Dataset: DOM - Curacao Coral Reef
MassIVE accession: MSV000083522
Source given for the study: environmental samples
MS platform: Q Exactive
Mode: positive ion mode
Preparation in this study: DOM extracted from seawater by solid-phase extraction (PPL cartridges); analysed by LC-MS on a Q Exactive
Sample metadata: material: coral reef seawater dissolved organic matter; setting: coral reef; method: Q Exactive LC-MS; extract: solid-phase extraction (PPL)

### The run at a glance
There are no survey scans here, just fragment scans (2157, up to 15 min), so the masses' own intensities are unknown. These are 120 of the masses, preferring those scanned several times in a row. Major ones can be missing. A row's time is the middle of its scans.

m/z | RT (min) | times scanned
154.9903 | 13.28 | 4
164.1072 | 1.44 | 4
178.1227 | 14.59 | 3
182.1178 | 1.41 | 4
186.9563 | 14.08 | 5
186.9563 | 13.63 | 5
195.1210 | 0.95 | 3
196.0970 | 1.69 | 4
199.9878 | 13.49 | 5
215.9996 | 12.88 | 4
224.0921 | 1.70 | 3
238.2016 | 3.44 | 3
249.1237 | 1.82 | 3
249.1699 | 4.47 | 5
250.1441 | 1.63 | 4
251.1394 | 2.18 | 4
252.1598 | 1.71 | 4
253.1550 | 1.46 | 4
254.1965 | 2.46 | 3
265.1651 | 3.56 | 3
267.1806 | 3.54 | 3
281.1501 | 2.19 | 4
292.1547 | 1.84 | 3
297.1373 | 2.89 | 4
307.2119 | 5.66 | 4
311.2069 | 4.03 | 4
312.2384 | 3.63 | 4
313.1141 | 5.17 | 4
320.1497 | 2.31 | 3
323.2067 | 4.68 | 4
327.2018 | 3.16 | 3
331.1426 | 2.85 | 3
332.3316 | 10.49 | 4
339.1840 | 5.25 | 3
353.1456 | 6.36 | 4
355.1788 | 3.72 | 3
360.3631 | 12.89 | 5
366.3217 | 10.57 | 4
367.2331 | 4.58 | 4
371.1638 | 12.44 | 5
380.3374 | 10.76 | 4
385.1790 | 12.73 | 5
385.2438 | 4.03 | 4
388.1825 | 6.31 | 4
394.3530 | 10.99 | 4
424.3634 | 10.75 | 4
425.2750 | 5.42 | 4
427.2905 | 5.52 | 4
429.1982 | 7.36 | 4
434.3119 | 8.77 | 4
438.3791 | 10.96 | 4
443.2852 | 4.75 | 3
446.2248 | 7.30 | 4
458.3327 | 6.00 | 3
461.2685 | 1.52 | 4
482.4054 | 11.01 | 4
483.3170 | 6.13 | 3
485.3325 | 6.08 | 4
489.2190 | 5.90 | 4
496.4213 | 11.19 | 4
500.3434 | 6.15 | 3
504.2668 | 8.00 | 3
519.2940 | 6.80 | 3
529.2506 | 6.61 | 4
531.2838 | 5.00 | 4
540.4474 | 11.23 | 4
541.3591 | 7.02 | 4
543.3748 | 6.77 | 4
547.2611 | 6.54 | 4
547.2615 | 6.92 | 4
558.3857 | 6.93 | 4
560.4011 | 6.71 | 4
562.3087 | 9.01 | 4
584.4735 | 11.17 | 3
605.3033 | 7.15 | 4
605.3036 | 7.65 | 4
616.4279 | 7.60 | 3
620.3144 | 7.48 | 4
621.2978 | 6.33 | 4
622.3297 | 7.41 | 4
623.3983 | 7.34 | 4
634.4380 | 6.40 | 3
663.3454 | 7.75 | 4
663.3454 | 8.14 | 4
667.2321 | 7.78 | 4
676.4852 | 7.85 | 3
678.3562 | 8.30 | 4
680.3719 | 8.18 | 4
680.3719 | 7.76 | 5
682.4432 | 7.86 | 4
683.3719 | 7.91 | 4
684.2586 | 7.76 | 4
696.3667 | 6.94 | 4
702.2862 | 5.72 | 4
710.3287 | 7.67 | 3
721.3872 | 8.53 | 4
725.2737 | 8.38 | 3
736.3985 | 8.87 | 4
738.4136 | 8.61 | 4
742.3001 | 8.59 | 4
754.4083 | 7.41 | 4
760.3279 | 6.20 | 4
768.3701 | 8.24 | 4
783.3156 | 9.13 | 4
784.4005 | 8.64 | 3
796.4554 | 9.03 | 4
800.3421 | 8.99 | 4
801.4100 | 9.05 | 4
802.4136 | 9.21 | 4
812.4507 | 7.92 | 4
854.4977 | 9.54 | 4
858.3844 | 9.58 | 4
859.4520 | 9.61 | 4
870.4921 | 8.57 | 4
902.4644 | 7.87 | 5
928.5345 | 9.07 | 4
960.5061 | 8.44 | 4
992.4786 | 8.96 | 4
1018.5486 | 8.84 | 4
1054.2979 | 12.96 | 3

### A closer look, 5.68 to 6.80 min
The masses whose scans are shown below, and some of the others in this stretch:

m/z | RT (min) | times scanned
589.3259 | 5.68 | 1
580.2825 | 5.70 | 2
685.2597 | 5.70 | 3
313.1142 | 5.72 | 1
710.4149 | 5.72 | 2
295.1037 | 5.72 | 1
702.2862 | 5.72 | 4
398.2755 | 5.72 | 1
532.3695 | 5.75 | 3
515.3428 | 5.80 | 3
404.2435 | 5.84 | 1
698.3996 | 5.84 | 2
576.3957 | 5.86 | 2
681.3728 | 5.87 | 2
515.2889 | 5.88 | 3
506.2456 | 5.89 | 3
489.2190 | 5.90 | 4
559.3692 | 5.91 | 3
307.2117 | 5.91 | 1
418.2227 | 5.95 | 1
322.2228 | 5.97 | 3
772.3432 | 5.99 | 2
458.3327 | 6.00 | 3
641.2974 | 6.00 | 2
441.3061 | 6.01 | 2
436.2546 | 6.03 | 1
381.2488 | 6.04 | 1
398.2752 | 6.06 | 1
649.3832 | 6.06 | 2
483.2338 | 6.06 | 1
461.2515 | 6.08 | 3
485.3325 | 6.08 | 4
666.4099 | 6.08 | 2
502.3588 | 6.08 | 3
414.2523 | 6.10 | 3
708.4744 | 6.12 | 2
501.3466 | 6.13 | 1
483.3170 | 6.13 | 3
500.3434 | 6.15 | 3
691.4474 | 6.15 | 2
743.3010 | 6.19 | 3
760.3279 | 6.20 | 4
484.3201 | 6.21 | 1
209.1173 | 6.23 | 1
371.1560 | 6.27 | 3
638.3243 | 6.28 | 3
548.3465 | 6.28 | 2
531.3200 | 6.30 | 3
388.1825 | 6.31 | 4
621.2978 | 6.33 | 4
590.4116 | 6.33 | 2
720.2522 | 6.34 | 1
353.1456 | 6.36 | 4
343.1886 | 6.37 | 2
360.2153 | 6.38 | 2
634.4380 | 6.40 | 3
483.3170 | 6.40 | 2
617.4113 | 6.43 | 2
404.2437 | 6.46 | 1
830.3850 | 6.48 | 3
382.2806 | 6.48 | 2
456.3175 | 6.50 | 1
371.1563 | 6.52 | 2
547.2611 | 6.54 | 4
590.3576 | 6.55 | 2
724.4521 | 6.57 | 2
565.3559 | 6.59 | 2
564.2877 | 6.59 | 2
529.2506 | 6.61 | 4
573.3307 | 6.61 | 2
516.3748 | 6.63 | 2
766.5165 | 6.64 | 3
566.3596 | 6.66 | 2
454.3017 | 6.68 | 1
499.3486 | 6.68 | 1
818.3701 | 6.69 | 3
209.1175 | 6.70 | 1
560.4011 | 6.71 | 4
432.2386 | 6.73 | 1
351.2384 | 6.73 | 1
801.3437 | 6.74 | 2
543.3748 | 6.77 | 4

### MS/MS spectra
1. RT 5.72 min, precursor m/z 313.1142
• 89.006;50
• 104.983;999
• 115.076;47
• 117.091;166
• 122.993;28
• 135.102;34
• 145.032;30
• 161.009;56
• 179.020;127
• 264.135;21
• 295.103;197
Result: Likely formula C12H24O5S2 ([M+H]+, ion C12H25O5S2+). Confidence 0.95.
Peak formulas, by exact mass:
  89.006 C3H5OS+
  115.076 C6H11O2+
  117.091 C6H13O2+
  161.009 C6H9OS2+
  179.020 C6H11O2S2+
  295.103 C12H23O4S2+

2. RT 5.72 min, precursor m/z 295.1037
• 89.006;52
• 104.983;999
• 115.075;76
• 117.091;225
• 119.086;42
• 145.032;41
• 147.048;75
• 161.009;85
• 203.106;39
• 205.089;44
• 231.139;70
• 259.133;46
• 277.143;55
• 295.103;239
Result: Elutes with scan 1, and together they fit one molecule, C12H24O5S2, as [M+H]+ there and [M+H-H2O]+ here. That would make the ion C12H23O4S2+.
Peak formulas, by exact mass:
  89.006 C3H5OS+
  104.983 C3H5S2+
  115.075 C6H11O2+
  117.091 C6H13O2+
  119.086 C9H11+
  145.032 C6H9O2S+
  147.048 C6H11O2S+
  161.009 C6H9OS2+
  205.089 C9H17O3S+
  295.103 C12H23O4S2+ precursor

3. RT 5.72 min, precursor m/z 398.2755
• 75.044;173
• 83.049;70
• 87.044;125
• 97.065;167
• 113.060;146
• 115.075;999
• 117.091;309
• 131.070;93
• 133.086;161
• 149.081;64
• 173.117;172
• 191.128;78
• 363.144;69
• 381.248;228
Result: Likely formula C18H36O8 ([M+NH4]+, ion C18H40NO8+). Confidence 1.00.
Peak formulas, by exact mass:
  75.044 C3H7O2+
  83.049 C5H7O+
  87.044 C4H7O2+
  97.065 C6H9O+
  113.060 C6H9O2+
  115.075 C6H11O2+
  117.091 C6H13O2+
  131.070 C6H11O3+
  133.086 C6H13O3+
  149.081 C6H13O4+
  173.117 C9H17O3+
  191.128 C9H19O4+
  381.248 C18H37O8+

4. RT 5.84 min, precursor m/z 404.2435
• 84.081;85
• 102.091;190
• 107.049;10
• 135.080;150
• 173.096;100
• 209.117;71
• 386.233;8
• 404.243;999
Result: Likely formula C23H33NO5 ([M+H]+, ion C23H34NO5+). Confidence 0.98. Likely class: Benzene and substituted derivatives.
Structure candidates for C23H33NO5 [M+H]+, most likely first:
  10% CN(C)CC(O)COc1ccc(C(C)(C)c2ccc(OCC(O)CO)cc2)cc1 (in silico)
  9% CCNCC(O)COc1ccc(C(C)(C)c2ccc(OCC(O)CO)cc2)cc1 (in silico)
  81% something else
Peak formulas, by exact mass:
  84.081 C5H10N+
  102.091 C5H12NO+
  107.049 C7H7O+
  135.080 C9H11O+
  173.096 C12H13O+
  209.117 C12H17O3+
  386.233 C23H32NO4+
  404.243 C23H34NO5+ precursor

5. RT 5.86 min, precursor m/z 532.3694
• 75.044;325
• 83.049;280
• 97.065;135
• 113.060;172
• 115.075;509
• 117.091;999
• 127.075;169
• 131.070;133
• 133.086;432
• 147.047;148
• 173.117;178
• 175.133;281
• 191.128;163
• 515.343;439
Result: Likely formula C24H50O11 ([M+NH4]+, ion C24H54NO11+). Confidence 0.98.
Peak formulas, by exact mass:
  75.044 C3H7O2+
  83.049 C5H7O+
  97.065 C6H9O+
  113.060 C6H9O2+
  115.075 C6H11O2+
  117.091 C6H13O2+
  127.075 C7H11O2+
  131.070 C6H11O3+
  133.086 C6H13O3+
  173.117 C9H17O3+
  175.133 C9H19O3+
  191.128 C9H19O4+
  515.343 C24H51O11+

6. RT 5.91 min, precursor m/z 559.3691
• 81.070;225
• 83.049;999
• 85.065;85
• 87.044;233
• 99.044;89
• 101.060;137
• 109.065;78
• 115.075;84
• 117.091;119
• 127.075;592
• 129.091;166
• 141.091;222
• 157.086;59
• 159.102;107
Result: Ion formula C26H55O12+; adduct and structure open. Another ion of the same compound would help confirm this. Confidence 0.91.
Peak formulas, by exact mass:
  81.070 C6H9+
  83.049 C5H7O+
  85.065 C5H9O+
  87.044 C4H7O2+
  99.044 C5H7O2+
  101.060 C5H9O2+
  109.065 C7H9O+
  115.075 C6H11O2+
  117.091 C6H13O2+
  127.075 C7H11O2+
  129.091 C7H13O2+
  141.091 C8H13O2+
  157.086 C8H13O3+
  159.102 C8H15O3+

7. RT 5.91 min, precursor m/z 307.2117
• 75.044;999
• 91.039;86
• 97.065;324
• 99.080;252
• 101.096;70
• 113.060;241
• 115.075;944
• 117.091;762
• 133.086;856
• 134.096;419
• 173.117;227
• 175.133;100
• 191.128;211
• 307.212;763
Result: Ion formula C15H31O6+; adduct and structure open. Confidence 0.99.
Peak formulas, by exact mass:
  75.044 C3H7O2+
  91.039 C3H7O3+
  97.065 C6H9O+
  99.080 C6H11O+
  101.096 C6H13O+
  113.060 C6H9O2+
  115.075 C6H11O2+
  117.091 C6H13O2+
  133.086 C6H13O3+
  173.117 C9H17O3+
  175.133 C9H19O3+
  191.128 C9H19O4+
  307.212 C15H31O6+ precursor

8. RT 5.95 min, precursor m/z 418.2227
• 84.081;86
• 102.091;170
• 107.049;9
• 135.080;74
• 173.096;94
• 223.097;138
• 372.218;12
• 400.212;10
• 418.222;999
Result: Ion formula C23H32NO6+; adduct and structure open. Confidence 0.99. Likely class: Benzene and substituted derivatives.
Peak formulas, by exact mass:
  84.081 C5H10N+
  102.091 C5H12NO+
  107.049 C7H7O+
  135.080 C9H11O+
  173.096 C12H13O+
  223.097 C12H15O4+
  372.218 C22H30NO4+
  400.212 C23H30NO5+
  418.222 C23H32NO6+ precursor

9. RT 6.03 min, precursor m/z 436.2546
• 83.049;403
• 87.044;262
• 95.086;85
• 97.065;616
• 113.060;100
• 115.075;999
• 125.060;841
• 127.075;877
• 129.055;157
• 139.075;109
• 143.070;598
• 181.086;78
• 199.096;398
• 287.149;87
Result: Likely formula C20H34O9 ([M+NH4]+, ion C20H38NO9+). Confidence 1.00.
Peak formulas, by exact mass:
  83.049 C5H7O+
  87.044 C4H7O2+
  95.086 C7H11+
  97.065 C6H9O+
  113.060 C6H9O2+
  115.075 C6H11O2+
  125.060 C7H9O2+
  127.075 C7H11O2+
  129.055 C6H9O3+
  139.075 C8H11O2+
  143.070 C7H11O3+
  181.086 C10H13O3+
  199.096 C10H15O4+
  287.149 C14H23O6+

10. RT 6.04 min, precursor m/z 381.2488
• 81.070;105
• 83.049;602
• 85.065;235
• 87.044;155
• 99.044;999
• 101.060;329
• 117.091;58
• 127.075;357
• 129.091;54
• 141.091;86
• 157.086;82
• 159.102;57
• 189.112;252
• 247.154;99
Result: Likely formula C18H36O8 ([M+H]+, ion C18H37O8+). Confidence 0.98.
Peak formulas, by exact mass:
  81.070 C6H9+
  83.049 C5H7O+
  85.065 C5H9O+
  87.044 C4H7O2+
  99.044 C5H7O2+
  101.060 C5H9O2+
  117.091 C6H13O2+
  127.075 C7H11O2+
  129.091 C7H13O2+
  141.091 C8H13O2+
  157.086 C8H13O3+
  159.102 C8H15O3+
  189.112 C9H17O4+
  247.154 C12H23O5+

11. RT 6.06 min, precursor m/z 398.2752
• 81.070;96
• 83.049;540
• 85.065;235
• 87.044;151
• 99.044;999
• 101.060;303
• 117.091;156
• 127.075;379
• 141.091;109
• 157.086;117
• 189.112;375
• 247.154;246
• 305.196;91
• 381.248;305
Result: Comes out with scan 10, and together they fit one molecule, C18H36O8, as [M+H]+ there and [M+NH4]+ here. That would make the ion C18H40NO8+.
Peak formulas, by exact mass:
  81.070 C6H9+
  83.049 C5H7O+
  85.065 C5H9O+
  87.044 C4H7O2+
  99.044 C5H7O2+
  101.060 C5H9O2+
  117.091 C6H13O2+
  127.075 C7H11O2+
  141.091 C8H13O2+
  157.086 C8H13O3+
  189.112 C9H17O4+
  305.196 C15H29O6+
  381.248 C18H37O8+

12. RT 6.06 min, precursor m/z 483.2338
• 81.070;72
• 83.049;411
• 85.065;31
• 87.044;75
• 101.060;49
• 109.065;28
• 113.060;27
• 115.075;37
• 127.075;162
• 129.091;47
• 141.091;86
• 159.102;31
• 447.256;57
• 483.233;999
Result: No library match. Ranked ion formulas (unconfirmed): C23H35N2O9+, score 0.22. Losses from the precursor: HCl to 447.256. Low-mass fragments fit 159.102 C8H15O3+, 141.091 C8H13O2+, 129.091 C7H13O2+, 127.075 C7H11O2+, 115.075 C6H11O2+, 113.060 C6H9O2+, 109.065 C7H9O+, 101.060 C5H9O2+, 87.044 C4H7O2+, 85.065 C5H9O+, 83.049 C5H7O+, 81.070 C6H9+.

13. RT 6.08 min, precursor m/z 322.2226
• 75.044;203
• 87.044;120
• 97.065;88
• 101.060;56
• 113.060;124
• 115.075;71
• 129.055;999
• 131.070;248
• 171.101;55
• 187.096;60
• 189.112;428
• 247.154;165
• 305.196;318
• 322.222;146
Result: Likely formula C15H28O6 ([M+NH4]+, ion C15H32NO6+). Confidence 0.97.
Peak formulas, by exact mass:
  75.044 C3H7O2+
  87.044 C4H7O2+
  97.065 C6H9O+
  101.060 C5H9O2+
  113.060 C6H9O2+
  115.075 C6H11O2+
  129.055 C6H9O3+
  131.070 C6H11O3+
  171.101 C9H15O3+
  189.112 C9H17O4+
  247.154 C12H23O5+
  305.196 C15H29O6+
  322.222 C15H32NO6+ precursor

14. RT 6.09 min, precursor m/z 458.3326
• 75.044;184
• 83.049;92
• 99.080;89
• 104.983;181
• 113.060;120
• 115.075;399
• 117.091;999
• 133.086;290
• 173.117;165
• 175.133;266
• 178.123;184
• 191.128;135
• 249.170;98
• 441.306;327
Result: Likely formula C21H44O9 ([M+NH4]+, ion C21H48NO9+). Confidence 0.99.
Peak formulas, by exact mass:
  75.044 C3H7O2+
  83.049 C5H7O+
  99.080 C6H11O+
  104.983 C2HO5+
  113.060 C6H9O2+
  115.075 C6H11O2+
  117.091 C6H13O2+
  133.086 C6H13O3+
  173.117 C9H17O3+
  175.133 C9H19O3+
  178.123 C11H16NO+
  191.128 C9H19O4+
  249.170 C12H25O5+
  441.306 C21H45O9+

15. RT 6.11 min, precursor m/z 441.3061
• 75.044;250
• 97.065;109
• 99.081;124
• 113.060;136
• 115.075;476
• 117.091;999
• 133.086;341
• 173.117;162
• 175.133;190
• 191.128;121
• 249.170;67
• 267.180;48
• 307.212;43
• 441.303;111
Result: Appears at about the same time as scan 14, and together they fit one molecule, C21H44O9, as [M+NH4]+ there and [M+H]+ here. That would make the ion C21H45O9+.
Peak formulas, by exact mass:
  75.044 C3H7O2+
  97.065 C6H9O+
  99.081 C6H11O+
  113.060 C6H9O2+
  115.075 C6H11O2+
  117.091 C6H13O2+
  133.086 C6H13O3+
  173.117 C9H17O3+
  175.133 C9H19O3+
  191.128 C9H19O4+
  249.170 C12H25O5+
  267.180 C12H27O6+
  307.212 C15H31O6+
  441.303 C21H45O9+ precursor

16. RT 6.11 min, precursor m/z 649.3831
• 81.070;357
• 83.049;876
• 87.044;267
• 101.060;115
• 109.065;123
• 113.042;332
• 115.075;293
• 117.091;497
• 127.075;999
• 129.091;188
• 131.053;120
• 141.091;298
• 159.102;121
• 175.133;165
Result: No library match. No formula scored well. Low-mass fragments fit 159.102 C8H15O3+, 141.091 C8H13O2+, 129.091 C7H13O2+, 127.075 C7H11O2+, 117.091 C6H13O2+, 115.075 C6H11O2+, 109.065 C7H9O+, 101.060 C5H9O2+, 87.044 C4H7O2+, 83.049 C5H7O+, 81.070 C6H9+.

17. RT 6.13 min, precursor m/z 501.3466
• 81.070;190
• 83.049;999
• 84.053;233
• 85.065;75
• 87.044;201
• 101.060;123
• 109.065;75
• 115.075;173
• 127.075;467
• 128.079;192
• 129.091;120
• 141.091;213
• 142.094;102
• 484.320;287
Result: Likely formula C23H46O10 ([M+NH4]+, ion C23H50NO10+). What was isolated is the M+1 isotope of that ion. Confidence 0.78.

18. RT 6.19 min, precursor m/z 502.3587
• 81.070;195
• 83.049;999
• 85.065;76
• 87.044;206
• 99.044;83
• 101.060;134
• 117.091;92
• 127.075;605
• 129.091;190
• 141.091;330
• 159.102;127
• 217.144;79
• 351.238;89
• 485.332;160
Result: Likely formula C23H48O10 ([M+NH4]+, ion C23H52NO10+). Confidence 0.99.
Peak formulas, by exact mass:
  81.070 C6H9+
  83.049 C5H7O+
  85.065 C5H9O+
  87.044 C4H7O2+
  99.044 C5H7O2+
  101.060 C5H9O2+
  117.091 C6H13O2+
  127.075 C7H11O2+
  129.091 C7H13O2+
  141.091 C8H13O2+
  159.102 C8H15O3+
  217.144 C11H21O4+
  485.332 C23H49O10+

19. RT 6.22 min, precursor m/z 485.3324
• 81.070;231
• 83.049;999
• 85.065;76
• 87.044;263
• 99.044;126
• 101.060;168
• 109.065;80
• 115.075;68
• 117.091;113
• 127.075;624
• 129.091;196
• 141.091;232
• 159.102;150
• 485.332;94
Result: Comes out with scan 18, and the two masses fit one molecule, C23H48O10, as [M+NH4]+ there and [M+H]+ here. The ion is then C23H49O10+.
Peak formulas, by exact mass:
  81.070 C6H9+
  83.049 C5H7O+
  85.065 C5H9O+
  87.044 C4H7O2+
  99.044 C5H7O2+
  101.060 C5H9O2+
  109.065 C7H9O+
  115.075 C6H11O2+
  117.091 C6H13O2+
  127.075 C7H11O2+
  129.091 C7H13O2+
  141.091 C8H13O2+
  159.102 C8H15O3+
  485.332 C23H49O10+ precursor

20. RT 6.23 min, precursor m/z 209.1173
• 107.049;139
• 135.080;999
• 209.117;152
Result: Ion formula C12H17O3+; adduct and structure open. May be an in-source fragment. Confidence 0.99.
Peak formulas, by exact mass:
  107.049 C7H7O+
  135.080 C9H11O+
  209.117 C12H17O3+ precursor

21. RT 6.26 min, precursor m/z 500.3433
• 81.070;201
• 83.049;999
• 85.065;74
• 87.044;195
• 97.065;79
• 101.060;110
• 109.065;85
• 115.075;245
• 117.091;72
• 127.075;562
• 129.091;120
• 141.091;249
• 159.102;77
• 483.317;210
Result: Likely formula C23H46O10 ([M+NH4]+, ion C23H50NO10+). Confidence 0.92.
Peak formulas, by exact mass:
  81.070 C6H9+
  83.049 C5H7O+
  85.065 C5H9O+
  87.044 C4H7O2+
  97.065 C6H9O+
  101.060 C5H9O2+
  109.065 C7H9O+
  115.075 C6H11O2+
  117.091 C6H13O2+
  127.075 C7H11O2+
  129.091 C7H13O2+
  141.091 C8H13O2+
  159.102 C8H15O3+
  483.317 C23H47O10+

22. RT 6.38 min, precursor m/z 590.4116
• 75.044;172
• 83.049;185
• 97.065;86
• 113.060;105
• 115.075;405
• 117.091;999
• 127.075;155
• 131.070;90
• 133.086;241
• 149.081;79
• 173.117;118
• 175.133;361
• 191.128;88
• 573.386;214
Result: Likely formula C27H56O12 ([M+NH4]+, ion C27H60NO12+). Confidence 0.98.
Peak formulas, by exact mass:
  75.044 C3H7O2+
  83.049 C5H7O+
  97.065 C6H9O+
  113.060 C6H9O2+
  115.075 C6H11O2+
  117.091 C6H13O2+
  127.075 C7H11O2+
  131.070 C6H11O3+
  133.086 C6H13O3+
  149.081 C6H13O4+
  173.117 C9H17O3+
  175.133 C9H19O3+
  191.128 C9H19O4+
  573.386 C27H57O12+

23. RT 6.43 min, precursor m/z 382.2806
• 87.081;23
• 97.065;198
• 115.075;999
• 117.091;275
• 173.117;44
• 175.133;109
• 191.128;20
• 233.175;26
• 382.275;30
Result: Likely formula C18H36O7 ([M+NH4]+, ion C18H40NO7+). Confidence 0.99. Likely class: Organooxygen compounds.
Structure candidates for C18H36O7 [M+NH4]+, most likely first:
  7% CC(O)COC(C)COC(C)COC(C)COC(C)COCC1CO1 (in silico)
  4% CC(O)COC(C)COCC(C)OCC(C)OCC1COC(C)(C)O1
  3% CC(=O)COCC(C)OCC(C)OCC(C)OCC(C)OCC(C)O (in silico)
  86% something else
Peak formulas, by exact mass:
  97.065 C6H9O+
  115.075 C6H11O2+
  117.091 C6H13O2+
  173.117 C9H17O3+
  175.133 C9H19O3+

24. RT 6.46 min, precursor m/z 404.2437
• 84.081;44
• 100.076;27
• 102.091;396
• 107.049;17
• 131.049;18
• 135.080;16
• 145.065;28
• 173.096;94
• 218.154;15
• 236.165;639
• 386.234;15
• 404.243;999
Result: Likely formula C23H33NO5 ([M+H]+, ion C23H34NO5+). Confidence 1.00.
Structure candidates for C23H33NO5 [M+H]+, most likely first:
  14% CN(C)CC(O)COc1ccc(C(C)(C)c2ccc(OCC(O)CO)cc2)cc1 (in silico)
  7% CCNCC(O)COc1ccc(C(C)(C)c2ccc(OCC(O)CO)cc2)cc1 (in silico)
  79% something else
Peak formulas, by exact mass:
  84.081 C5H10N+
  100.076 C5H10NO+
  102.091 C5H12NO+
  145.065 C10H9O+
  173.096 C12H13O+
  236.165 C14H22NO2+
  404.243 C23H34NO5+ precursor

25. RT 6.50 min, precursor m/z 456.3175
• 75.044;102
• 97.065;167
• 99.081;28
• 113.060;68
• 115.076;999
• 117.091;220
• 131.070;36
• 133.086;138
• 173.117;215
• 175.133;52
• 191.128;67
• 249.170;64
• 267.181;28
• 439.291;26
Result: Likely formula C21H42O9 ([M+NH4]+, ion C21H46NO9+). Confidence 0.95.
Peak formulas, by exact mass:
  75.044 C3H7O2+
  97.065 C6H9O+
  113.060 C6H9O2+
  115.076 C6H11O2+
  117.091 C6H13O2+
  133.086 C6H13O3+
  173.117 C9H17O3+
  175.133 C9H19O3+
  191.128 C9H19O4+
  249.170 C12H25O5+

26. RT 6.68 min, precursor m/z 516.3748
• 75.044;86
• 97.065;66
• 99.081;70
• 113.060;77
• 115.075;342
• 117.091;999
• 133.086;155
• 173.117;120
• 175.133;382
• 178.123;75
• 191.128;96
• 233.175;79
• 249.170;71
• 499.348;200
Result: Likely formula C24H50O10 ([M+NH4]+, ion C24H54NO10+). Confidence 0.97.
Peak formulas, by exact mass:
  75.044 C3H7O2+
  97.065 C6H9O+
  99.081 C6H11O+
  113.060 C6H9O2+
  115.075 C6H11O2+
  117.091 C6H13O2+
  133.086 C6H13O3+
  173.117 C9H17O3+
  175.133 C9H19O3+
  178.123 C11H16NO+
  191.128 C9H19O4+
  233.175 C12H25O4+
  249.170 C12H25O5+
  499.348 C24H51O10+

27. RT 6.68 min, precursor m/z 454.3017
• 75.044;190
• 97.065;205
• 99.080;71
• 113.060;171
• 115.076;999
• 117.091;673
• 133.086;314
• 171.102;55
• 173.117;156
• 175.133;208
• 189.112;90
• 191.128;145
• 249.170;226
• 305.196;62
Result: Ion formula probably C21H44NO9+. Confidence 0.51.
Peak formulas, by exact mass:
  75.044 C3H7O2+
  97.065 C6H9O+
  99.080 C6H11O+
  113.060 C6H9O2+
  115.076 C6H11O2+
  117.091 C6H13O2+
  133.086 C6H13O3+
  171.102 C9H15O3+
  173.117 C9H17O3+
  175.133 C9H19O3+
  189.112 C9H17O4+
  191.128 C9H19O4+
  249.170 C12H25O5+
  305.196 C15H29O6+

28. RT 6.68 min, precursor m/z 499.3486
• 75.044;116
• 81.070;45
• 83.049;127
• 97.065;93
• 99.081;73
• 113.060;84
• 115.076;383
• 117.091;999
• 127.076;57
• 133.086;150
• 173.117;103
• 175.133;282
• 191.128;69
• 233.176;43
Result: Comes out with scan 26, and the two masses fit one molecule, C24H50O10, as [M+NH4]+ there and [M+H]+ here. That would make the ion C24H51O10+.
Peak formulas, by exact mass:
  75.044 C3H7O2+
  81.070 C6H9+
  83.049 C5H7O+
  97.065 C6H9O+
  99.081 C6H11O+
  113.060 C6H9O2+
  115.076 C6H11O2+
  117.091 C6H13O2+
  127.076 C7H11O2+
  133.086 C6H13O3+
  173.117 C9H17O3+
  175.133 C9H19O3+
  191.128 C9H19O4+
  233.176 C12H25O4+

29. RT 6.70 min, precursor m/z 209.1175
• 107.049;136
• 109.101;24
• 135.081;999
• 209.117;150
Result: Ion formula C12H17O3+; adduct and structure open. May be an in-source fragment. Confidence 0.99.
Peak formulas, by exact mass:
  107.049 C7H7O+
  135.081 C9H11O+
  209.117 C12H17O3+ precursor

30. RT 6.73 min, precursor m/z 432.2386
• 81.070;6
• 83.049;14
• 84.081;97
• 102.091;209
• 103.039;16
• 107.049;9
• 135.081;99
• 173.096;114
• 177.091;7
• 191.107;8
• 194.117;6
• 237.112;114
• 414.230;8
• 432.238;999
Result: Likely formula C24H33NO6 ([M+H]+, ion C24H34NO6+). Confidence 0.94. Likely class: Benzene and substituted derivatives.
Peak formulas, by exact mass:
  83.049 C5H7O+
  84.081 C5H10N+
  102.091 C5H12NO+
  103.039 C4H7O3+
  107.049 C7H7O+
  135.081 C9H11O+
  173.096 C12H13O+
  237.112 C13H17O4+
  432.238 C24H34NO6+ precursor

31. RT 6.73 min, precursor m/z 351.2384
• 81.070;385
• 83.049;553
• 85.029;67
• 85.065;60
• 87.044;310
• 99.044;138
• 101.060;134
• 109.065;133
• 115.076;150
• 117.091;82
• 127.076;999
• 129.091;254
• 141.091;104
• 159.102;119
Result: Likely formula C17H34O7 ([M+H]+, ion C17H35O7+). Confidence 0.87.
Peak formulas, by exact mass:
  81.070 C6H9+
  83.049 C5H7O+
  85.029 C4H5O2+
  85.065 C5H9O+
  87.044 C4H7O2+
  99.044 C5H7O2+
  101.060 C5H9O2+
  109.065 C7H9O+
  115.076 C6H11O2+
  117.091 C6H13O2+
  127.076 C7H11O2+
  129.091 C7H13O2+
  141.091 C8H13O2+
  159.102 C8H15O3+

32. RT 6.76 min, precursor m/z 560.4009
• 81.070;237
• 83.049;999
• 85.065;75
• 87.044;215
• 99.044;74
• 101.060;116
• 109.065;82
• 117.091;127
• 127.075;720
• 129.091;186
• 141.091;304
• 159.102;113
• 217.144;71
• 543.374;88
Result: Likely formula C26H54O11 ([M+NH4]+, ion C26H58NO11+). Confidence 0.96.
Peak formulas, by exact mass:
  81.070 C6H9+
  83.049 C5H7O+
  85.065 C5H9O+
  87.044 C4H7O2+
  99.044 C5H7O2+
  101.060 C5H9O2+
  109.065 C7H9O+
  117.091 C6H13O2+
  127.075 C7H11O2+
  129.091 C7H13O2+
  141.091 C8H13O2+
  159.102 C8H15O3+
  217.144 C11H21O4+
  543.374 C26H55O11+

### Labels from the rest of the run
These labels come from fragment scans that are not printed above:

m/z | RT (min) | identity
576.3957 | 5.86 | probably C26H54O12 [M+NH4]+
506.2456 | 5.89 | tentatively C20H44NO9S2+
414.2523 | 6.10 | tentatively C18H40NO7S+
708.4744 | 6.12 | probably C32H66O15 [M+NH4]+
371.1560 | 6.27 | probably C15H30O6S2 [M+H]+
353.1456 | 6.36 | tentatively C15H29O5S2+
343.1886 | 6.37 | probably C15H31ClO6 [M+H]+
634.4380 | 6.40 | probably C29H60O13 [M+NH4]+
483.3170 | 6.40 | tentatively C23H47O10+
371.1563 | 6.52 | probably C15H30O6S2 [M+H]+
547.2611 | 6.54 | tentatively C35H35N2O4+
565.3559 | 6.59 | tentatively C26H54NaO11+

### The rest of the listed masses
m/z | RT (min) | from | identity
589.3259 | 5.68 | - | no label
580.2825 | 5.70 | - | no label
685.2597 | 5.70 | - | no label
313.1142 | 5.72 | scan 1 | probably C12H24O5S2 [M+H]+
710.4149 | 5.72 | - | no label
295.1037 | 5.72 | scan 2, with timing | probably [M+H-H2O]+ of the molecule that gives 313.1142 (C12H24O5S2)
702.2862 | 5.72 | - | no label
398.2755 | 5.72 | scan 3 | probably C18H36O8 [M+NH4]+
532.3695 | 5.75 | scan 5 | probably C24H50O11 [M+NH4]+
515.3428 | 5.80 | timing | probably [M+H]+ of the molecule that gives 532.3695 (C24H50O11)
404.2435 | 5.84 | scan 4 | probably C23H33NO5 [M+H]+
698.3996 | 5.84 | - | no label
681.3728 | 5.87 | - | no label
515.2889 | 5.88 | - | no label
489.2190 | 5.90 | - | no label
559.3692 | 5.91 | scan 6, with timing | probably [M+H]+ of the molecule that gives 576.3957 (C26H54O12)
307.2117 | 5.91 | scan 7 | C15H31O6+
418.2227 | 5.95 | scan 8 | C23H32NO6+
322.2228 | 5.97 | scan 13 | probably C15H28O6 [M+NH4]+
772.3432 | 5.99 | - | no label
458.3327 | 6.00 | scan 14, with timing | probably [M+NH4]+ of the molecule that gives 441.3061 (C21H44O9)
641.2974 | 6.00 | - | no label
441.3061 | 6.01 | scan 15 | probably C21H44O9 [M+H]+
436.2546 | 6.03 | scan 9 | probably C20H34O9 [M+NH4]+
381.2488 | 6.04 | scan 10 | probably C18H36O8 [M+H]+
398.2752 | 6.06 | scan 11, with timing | probably [M+NH4]+ of the molecule that gives 381.2488 (C18H36O8)
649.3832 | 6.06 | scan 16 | no label
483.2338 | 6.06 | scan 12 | no label
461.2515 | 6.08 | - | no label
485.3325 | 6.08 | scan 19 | probably C23H48O10 [M+H]+
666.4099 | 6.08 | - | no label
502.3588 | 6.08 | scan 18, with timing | probably [M+NH4]+ of the molecule that gives 485.3325 (C23H48O10)
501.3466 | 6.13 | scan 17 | perhaps an isotope peak of C23H50NO10+
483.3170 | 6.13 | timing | probably [M+H]+ of the molecule that gives 500.3434 (C23H46O10)
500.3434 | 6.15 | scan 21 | probably C23H46O10 [M+NH4]+
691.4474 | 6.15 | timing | probably [M+H]+ of the molecule that gives 708.4744 (C32H66O15)
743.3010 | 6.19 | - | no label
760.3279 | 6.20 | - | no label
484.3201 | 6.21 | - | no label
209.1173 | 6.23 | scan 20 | C12H17O3+
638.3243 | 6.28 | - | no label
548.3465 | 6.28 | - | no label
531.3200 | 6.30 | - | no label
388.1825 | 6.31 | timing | probably [M+NH4]+ of the molecule that gives 371.1560 (C15H30O6S2)
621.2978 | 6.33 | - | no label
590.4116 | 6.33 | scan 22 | probably C27H56O12 [M+NH4]+
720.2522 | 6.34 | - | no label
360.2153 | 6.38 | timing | probably [M+NH4]+ of the molecule that gives 343.1886 (C15H31ClO6)
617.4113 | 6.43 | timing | probably [M+H]+ of the molecule that gives 634.4380 (C29H60O13)
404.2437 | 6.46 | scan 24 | probably C23H33NO5 [M+H]+
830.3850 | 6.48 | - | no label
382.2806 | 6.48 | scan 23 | probably C18H36O7 [M+NH4]+
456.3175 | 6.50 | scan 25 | probably C21H42O9 [M+NH4]+
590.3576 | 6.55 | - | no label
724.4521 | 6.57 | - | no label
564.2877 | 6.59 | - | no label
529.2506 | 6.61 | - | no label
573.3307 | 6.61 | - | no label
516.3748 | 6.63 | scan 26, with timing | probably [M+NH4]+ of the molecule that gives 499.3486 (C24H50O10)
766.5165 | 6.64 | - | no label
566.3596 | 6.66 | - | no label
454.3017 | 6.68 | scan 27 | tentatively C21H44NO9+
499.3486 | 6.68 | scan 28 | probably C24H50O10 [M+H]+
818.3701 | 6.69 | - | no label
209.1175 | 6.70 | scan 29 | C12H17O3+
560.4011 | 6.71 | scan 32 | probably C26H54O11 [M+NH4]+
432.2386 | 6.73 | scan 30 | probably C24H33NO6 [M+H]+
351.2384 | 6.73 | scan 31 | probably C17H34O7 [M+H]+
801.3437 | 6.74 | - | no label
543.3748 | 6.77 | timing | probably [M+H]+ of the molecule that gives 560.4011 (C26H54O11)

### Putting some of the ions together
- At 5.72 min, 2 masses probably come from one molecule, C12H24O5S2: 313.1142 [M+H]+ and 295.1037 [M+H-H2O]+.
- At 5.75 min, 2 masses probably come from one molecule, C24H50O11: 532.3695 [M+NH4]+ and 515.3428 [M+H]+.
- At 5.86 min, 2 masses probably come from one molecule, C26H54O12: 576.3957 [M+NH4]+ and 559.3692 [M+H]+.
- At 6.01 min, 2 masses probably come from one molecule, C21H44O9: 441.3061 [M+H]+ and 458.3327 [M+NH4]+.
- At 6.04 min, 2 masses probably come from one molecule, C18H36O8: 381.2488 [M+H]+ and 398.2752 [M+NH4]+.
- At 6.08 min, 2 masses probably come from one molecule, C23H48O10: 485.3325 [M+H]+ and 502.3588 [M+NH4]+.
- At 6.12 min, 2 masses probably come from one molecule, C32H66O15: 708.4744 [M+NH4]+ and 691.4474 [M+H]+.
- At 6.15 min, 2 masses probably come from one molecule, C23H46O10: 500.3434 [M+NH4]+ and 483.3170 [M+H]+.
- At 6.27 min, 2 masses probably come from one molecule, C15H30O6S2: 371.1560 [M+H]+ and 388.1825 [M+NH4]+.
- At 6.37 min, 2 masses probably come from one molecule, C15H31ClO6: 343.1886 [M+H]+ and 360.2153 [M+NH4]+.
- At 6.40 min, 2 masses probably come from one molecule, C29H60O13: 634.4380 [M+NH4]+ and 617.4113 [M+H]+.
- At 6.68 min, 2 masses probably come from one molecule, C24H50O10: 499.3486 [M+H]+ and 516.3748 [M+NH4]+.
- At 6.71 min, 2 masses probably come from one molecule, C26H54O11: 560.4011 [M+NH4]+ and 543.3748 [M+H]+.